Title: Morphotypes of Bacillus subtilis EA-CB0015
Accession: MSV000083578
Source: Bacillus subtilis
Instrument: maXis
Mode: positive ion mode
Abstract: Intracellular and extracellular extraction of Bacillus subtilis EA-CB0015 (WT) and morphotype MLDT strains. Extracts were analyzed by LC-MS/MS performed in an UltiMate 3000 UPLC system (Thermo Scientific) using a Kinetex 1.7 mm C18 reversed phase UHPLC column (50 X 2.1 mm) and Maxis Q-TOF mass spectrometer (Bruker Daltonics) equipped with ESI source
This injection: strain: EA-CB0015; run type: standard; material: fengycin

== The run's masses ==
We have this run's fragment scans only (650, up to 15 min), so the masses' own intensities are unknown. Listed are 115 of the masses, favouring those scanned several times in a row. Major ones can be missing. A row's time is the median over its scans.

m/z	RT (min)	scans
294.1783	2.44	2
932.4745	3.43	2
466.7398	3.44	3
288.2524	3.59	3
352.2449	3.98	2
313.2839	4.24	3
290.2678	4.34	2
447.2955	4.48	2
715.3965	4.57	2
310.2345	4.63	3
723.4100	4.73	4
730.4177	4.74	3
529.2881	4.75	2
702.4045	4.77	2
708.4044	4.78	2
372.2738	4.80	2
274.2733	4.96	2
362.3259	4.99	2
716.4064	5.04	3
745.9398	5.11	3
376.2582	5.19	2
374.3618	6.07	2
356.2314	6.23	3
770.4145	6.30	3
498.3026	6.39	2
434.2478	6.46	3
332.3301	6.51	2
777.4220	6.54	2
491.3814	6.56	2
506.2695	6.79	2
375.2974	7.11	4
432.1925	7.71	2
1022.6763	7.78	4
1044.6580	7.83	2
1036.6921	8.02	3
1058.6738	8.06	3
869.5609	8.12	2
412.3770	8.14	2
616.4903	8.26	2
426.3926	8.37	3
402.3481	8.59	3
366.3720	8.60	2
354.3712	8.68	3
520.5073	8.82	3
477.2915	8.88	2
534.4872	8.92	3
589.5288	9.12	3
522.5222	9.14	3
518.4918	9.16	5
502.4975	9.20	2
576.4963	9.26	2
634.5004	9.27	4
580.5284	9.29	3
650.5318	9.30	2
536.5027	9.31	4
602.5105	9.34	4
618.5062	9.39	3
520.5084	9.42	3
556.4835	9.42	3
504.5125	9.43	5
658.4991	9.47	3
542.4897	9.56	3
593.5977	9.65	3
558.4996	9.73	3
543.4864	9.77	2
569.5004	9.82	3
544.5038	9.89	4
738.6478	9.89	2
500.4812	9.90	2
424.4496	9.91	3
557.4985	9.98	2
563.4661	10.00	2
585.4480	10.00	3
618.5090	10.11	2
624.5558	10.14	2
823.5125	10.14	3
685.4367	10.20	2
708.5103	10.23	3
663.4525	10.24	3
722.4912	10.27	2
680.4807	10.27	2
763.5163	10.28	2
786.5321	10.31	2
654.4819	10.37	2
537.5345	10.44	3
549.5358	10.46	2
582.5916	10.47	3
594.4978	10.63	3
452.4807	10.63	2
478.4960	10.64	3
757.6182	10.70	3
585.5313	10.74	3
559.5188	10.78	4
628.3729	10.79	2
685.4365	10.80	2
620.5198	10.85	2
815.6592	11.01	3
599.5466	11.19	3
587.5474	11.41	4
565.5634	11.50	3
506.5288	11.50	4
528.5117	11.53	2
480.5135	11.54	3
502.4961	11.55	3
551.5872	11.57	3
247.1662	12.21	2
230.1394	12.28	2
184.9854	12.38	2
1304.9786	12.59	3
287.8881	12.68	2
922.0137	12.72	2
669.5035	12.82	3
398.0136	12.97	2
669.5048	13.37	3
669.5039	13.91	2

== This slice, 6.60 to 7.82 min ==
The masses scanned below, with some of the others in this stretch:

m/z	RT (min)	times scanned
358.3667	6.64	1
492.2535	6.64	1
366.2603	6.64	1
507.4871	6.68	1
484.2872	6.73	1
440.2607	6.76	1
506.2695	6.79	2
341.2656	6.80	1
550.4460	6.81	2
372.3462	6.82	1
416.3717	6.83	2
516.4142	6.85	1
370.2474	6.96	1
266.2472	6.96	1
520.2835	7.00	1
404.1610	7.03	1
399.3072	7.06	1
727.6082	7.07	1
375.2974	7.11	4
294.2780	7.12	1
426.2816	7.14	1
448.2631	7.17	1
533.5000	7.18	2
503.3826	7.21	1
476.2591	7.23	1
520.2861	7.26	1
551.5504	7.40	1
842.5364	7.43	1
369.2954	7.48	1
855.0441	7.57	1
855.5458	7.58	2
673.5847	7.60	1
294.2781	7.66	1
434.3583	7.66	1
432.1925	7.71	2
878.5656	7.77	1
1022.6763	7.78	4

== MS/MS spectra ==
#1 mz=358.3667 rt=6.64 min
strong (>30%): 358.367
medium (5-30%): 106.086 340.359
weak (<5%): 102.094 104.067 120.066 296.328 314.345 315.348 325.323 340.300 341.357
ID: Composition C22H48NO2+; not identified further. A better scan would help confirm this. Estimated probability 0.96.
Peak formulas, by exact mass:
358.367 C22H48NO2+ (precursor)
340.359 C22H46NO+
314.345 C20H44NO+

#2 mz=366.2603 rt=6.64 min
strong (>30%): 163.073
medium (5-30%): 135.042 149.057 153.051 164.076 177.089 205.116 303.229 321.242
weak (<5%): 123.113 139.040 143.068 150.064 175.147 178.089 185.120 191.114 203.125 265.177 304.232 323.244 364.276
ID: Tentatively Ser-C16:0, CCCCCCCCCCCCCCCC(=O)NC(CO)C(=O)O or a related isomer (C19H37NO4, [M+Na]+). Another ion of the same compound would help confirm this. Estimated probability 0.57.
Peak formulas, by exact mass:
321.242 C18H34NaO3+
303.229 C18H32NaO2+
177.089 C9H14NaO2+
163.073 C8H12NaO2+
149.057 C7H10NaO2+
143.068 C5H12NaO3+
135.042 C6H8NaO2+

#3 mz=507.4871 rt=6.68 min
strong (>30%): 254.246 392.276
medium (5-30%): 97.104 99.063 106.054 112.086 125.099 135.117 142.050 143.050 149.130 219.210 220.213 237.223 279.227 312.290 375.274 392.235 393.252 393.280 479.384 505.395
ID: Tentative composition C32H63N2O2+. A better scan would help confirm this. Some main peaks are unassigned, so the spectrum may be mixed.

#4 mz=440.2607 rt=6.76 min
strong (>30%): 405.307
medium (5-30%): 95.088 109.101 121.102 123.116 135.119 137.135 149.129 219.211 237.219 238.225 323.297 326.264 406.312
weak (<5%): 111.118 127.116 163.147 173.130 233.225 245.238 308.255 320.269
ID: By mass alone: 121.102 C9H13+, 109.101 C8H13+. No confident formula. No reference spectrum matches.

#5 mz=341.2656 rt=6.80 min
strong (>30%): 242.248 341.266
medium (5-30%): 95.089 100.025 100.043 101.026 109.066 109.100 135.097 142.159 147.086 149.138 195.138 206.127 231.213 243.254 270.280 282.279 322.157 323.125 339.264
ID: By mass alone: 142.159 C9H20N+, 109.066 C7H9O+. No confident formula. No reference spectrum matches.

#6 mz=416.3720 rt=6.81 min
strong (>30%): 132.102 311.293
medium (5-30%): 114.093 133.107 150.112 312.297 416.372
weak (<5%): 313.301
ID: Tentatively CCCCCCCCCCCCCCCCCC(=O)OCCN(CCO)CCO or a related isomer (C24H49NO4, [M+H]+). Estimated probability 0.62. Likely class: Fatty Acyls.
Peak formulas, by exact mass:
416.372 C24H50NO4+ (precursor)
311.293 C20H39O2+
150.112 C6H16NO3+
132.102 C6H14NO2+
114.093 C6H12NO+

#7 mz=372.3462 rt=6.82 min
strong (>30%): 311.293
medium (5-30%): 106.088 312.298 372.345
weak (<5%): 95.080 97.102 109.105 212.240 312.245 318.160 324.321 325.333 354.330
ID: Composition C22H46NO3+; not identified further. Estimated probability 0.95. Likely class: Fatty Acyls. A better scan would help confirm this.
Peak formulas, by exact mass:
372.345 C22H46NO3+ (precursor)
311.293 C20H39O2+

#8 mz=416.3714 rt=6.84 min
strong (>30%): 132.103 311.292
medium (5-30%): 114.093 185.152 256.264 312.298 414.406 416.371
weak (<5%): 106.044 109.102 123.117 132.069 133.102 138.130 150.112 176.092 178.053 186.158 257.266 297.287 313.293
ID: Composition C24H50NO4+; not identified further. A better scan would help confirm this.

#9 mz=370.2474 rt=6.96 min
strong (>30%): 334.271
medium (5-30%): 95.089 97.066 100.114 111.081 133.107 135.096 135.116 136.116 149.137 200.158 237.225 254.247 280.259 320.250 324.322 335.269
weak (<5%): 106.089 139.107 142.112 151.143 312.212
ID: Precursor loses HCl to 334.271. By mass alone: 97.066 C6H9O+. No confident formula. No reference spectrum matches.

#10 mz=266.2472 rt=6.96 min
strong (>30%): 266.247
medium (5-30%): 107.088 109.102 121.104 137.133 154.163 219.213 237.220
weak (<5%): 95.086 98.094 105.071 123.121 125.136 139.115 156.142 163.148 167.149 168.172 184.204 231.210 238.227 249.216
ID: Tentative composition C17H32NO+.

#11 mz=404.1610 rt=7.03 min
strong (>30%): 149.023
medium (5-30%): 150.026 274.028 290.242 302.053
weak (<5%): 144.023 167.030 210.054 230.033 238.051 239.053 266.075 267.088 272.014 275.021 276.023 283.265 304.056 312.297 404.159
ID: Tentative composition C22H27ClNO4+. Estimated probability 0.57.
Peak formulas, by exact mass:
404.159 C22H27ClNO4+ (precursor)
274.028 C14H9ClNO3+
149.023 C8H5O3+

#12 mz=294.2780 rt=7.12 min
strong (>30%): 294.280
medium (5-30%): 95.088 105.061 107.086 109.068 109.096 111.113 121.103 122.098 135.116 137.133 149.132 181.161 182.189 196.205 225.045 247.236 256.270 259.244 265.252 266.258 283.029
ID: Likely formula C19H35NO ([M+H]+, ion C19H36NO+).

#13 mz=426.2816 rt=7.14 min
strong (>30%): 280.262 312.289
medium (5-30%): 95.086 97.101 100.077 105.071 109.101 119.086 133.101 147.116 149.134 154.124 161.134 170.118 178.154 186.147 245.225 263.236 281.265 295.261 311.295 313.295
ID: By mass alone: 161.134 C12H17+, 149.134 C11H17+, 119.086 C9H11+, 97.101 C7H13+, 95.086 C7H11+. No confident formula. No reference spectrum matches.

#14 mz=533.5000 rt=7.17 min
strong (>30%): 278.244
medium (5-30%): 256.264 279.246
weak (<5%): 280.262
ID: Tentative composition C32H66N2NaO2+. Another ion of the same compound would help confirm this. Estimated probability 0.57.
Peak formulas, by exact mass:
278.244 C16H33NNaO+
256.264 C16H34NO+

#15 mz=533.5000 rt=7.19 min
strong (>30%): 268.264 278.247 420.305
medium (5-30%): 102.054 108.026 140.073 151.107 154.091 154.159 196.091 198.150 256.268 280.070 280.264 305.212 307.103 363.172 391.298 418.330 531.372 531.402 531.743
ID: Likely formula C16H33NO ([2M+Na]+, ion C32H66N2NaO2+). Estimated probability 0.83. Likely class: Fatty Acyls. Another ion of the same compound would help confirm this.
Peak formulas, by exact mass:
268.264 C17H34NO+
198.150 C11H20NO2+
154.159 C10H20N+
102.054 C4H8NO2+

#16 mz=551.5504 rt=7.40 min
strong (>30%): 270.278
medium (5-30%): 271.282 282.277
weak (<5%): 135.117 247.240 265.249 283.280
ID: Composition C35H71N2O2+; not identified further. Estimated probability 0.99.
Peak formulas, by exact mass:
270.278 C17H36NO+

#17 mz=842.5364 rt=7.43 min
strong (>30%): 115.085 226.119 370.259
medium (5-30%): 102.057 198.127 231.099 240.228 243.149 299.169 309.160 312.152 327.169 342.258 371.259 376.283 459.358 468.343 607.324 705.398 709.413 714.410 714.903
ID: By mass alone: 115.085 C5H11N2O+. No confident formula. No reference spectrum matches.

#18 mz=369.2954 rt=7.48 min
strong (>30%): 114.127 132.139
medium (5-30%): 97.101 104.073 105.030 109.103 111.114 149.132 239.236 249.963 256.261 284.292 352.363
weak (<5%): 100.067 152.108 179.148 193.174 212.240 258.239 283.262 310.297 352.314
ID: By mass alone: 132.139 C7H18NO+, 114.127 C7H16N+, 97.101 C7H13+. No confident formula. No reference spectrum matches.

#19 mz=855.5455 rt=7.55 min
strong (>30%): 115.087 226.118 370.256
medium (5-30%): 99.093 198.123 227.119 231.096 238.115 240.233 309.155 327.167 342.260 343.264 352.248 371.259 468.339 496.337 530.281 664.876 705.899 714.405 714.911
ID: By mass alone: 115.087 C5H11N2O+, 99.093 C5H11N2+. No confident formula. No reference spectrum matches.

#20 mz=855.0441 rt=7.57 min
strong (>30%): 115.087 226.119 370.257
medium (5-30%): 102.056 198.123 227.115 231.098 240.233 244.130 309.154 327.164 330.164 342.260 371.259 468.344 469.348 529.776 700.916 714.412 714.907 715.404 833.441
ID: By mass alone: 115.087 C5H11N2O+, 102.056 C4H8NO2+. No confident formula. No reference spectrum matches.

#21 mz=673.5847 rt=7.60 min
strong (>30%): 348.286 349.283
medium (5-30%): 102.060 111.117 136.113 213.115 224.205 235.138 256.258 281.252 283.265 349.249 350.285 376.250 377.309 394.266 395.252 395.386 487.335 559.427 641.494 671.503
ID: By mass alone: 136.113 C9H14N+, 111.117 C8H15+. No confident formula. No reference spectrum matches.

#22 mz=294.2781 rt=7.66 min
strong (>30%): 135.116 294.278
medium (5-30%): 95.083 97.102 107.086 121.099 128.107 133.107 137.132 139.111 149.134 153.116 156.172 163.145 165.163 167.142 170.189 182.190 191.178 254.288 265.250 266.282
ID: Tentative composition C19H36NO+. Estimated probability 0.57.
Peak formulas, by exact mass:
294.278 C19H36NO+ (precursor)
191.178 C14H23+
182.190 C12H24N+
170.189 C11H24N+
167.142 C11H19O+
165.163 C12H21+
149.134 C11H17+
139.111 C9H15O+
137.132 C10H17+
135.116 C10H15+
128.107 C7H14NO+
107.086 C8H11+
97.102 C7H13+
Possible structures for C19H35NO [M+H]+ (probability):
hydroxy perhexiline, OC1CCC(C(CC2CCCCN2)C2CCCCC2)CC1, p=0.13
something else, p=0.87

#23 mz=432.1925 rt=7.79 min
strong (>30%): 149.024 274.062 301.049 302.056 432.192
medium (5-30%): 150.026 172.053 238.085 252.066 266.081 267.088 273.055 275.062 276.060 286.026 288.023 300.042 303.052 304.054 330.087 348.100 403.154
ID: Likely formula C24H30ClNO4 ([M+H]+, ion C24H31ClNO4+). Estimated probability 0.96. Likely class: Benzene and substituted derivatives.
Peak formulas, by exact mass:
432.192 C24H31ClNO4+ (precursor)
348.100 C18H19ClNO4+
330.087 C18H17ClNO3+
302.056 C16H13ClNO3+
274.062 C15H13ClNO2+
172.053 C8H11ClNO+
149.024 C8H5O3+
Possible structures for C24H30ClNO4 [M+H]+ (probability):
CCCCCCOC(=O)c1ccccc1C(=O)c1cc(Cl)c(N(CC)CC)cc1O, p=0.18
CCCCCCOC(=O)c1ccccc1C(=O)c1ccc(N(CC)CC)c(Cl)c1O, p=0.18
something else, p=0.64

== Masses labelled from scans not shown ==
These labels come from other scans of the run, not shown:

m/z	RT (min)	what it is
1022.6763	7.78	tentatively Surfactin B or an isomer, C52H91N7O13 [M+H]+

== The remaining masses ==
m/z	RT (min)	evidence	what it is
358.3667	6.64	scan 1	probably C22H48NO2+
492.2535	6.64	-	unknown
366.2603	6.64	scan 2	tentatively Ser-C16:0 or an isomer, C19H37NO4 [M+Na]+
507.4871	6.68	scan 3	tentatively C32H63N2O2+ (the spectrum may be mixed)
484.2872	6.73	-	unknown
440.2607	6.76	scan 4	unknown
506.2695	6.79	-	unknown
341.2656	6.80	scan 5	unknown
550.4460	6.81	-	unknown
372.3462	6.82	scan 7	probably C22H46NO3+
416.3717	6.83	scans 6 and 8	tentatively CCCCCCCCCCCCCCCCCC(=O)OCCN(CCO)CCO or an isomer, C24H49NO4 [M+H]+, usually a lab contaminant
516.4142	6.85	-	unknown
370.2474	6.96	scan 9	unknown
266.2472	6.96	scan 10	tentatively C17H32NO+
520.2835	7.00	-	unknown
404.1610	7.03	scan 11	tentatively C22H27ClNO4+
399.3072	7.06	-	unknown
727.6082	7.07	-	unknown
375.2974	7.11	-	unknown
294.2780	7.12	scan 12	probably C19H35NO [M+H]+
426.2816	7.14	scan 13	unknown
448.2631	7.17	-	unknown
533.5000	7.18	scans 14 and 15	probably C16H33NO [2M+Na]+
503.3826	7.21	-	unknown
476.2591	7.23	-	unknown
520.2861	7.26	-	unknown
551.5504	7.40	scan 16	C35H71N2O2+
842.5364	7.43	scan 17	unknown
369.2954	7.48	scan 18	unknown
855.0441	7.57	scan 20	unknown
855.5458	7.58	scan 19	unknown
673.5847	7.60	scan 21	unknown
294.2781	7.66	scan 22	tentatively C19H36NO+
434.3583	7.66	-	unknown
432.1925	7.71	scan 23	probably C24H30ClNO4 [M+H]+
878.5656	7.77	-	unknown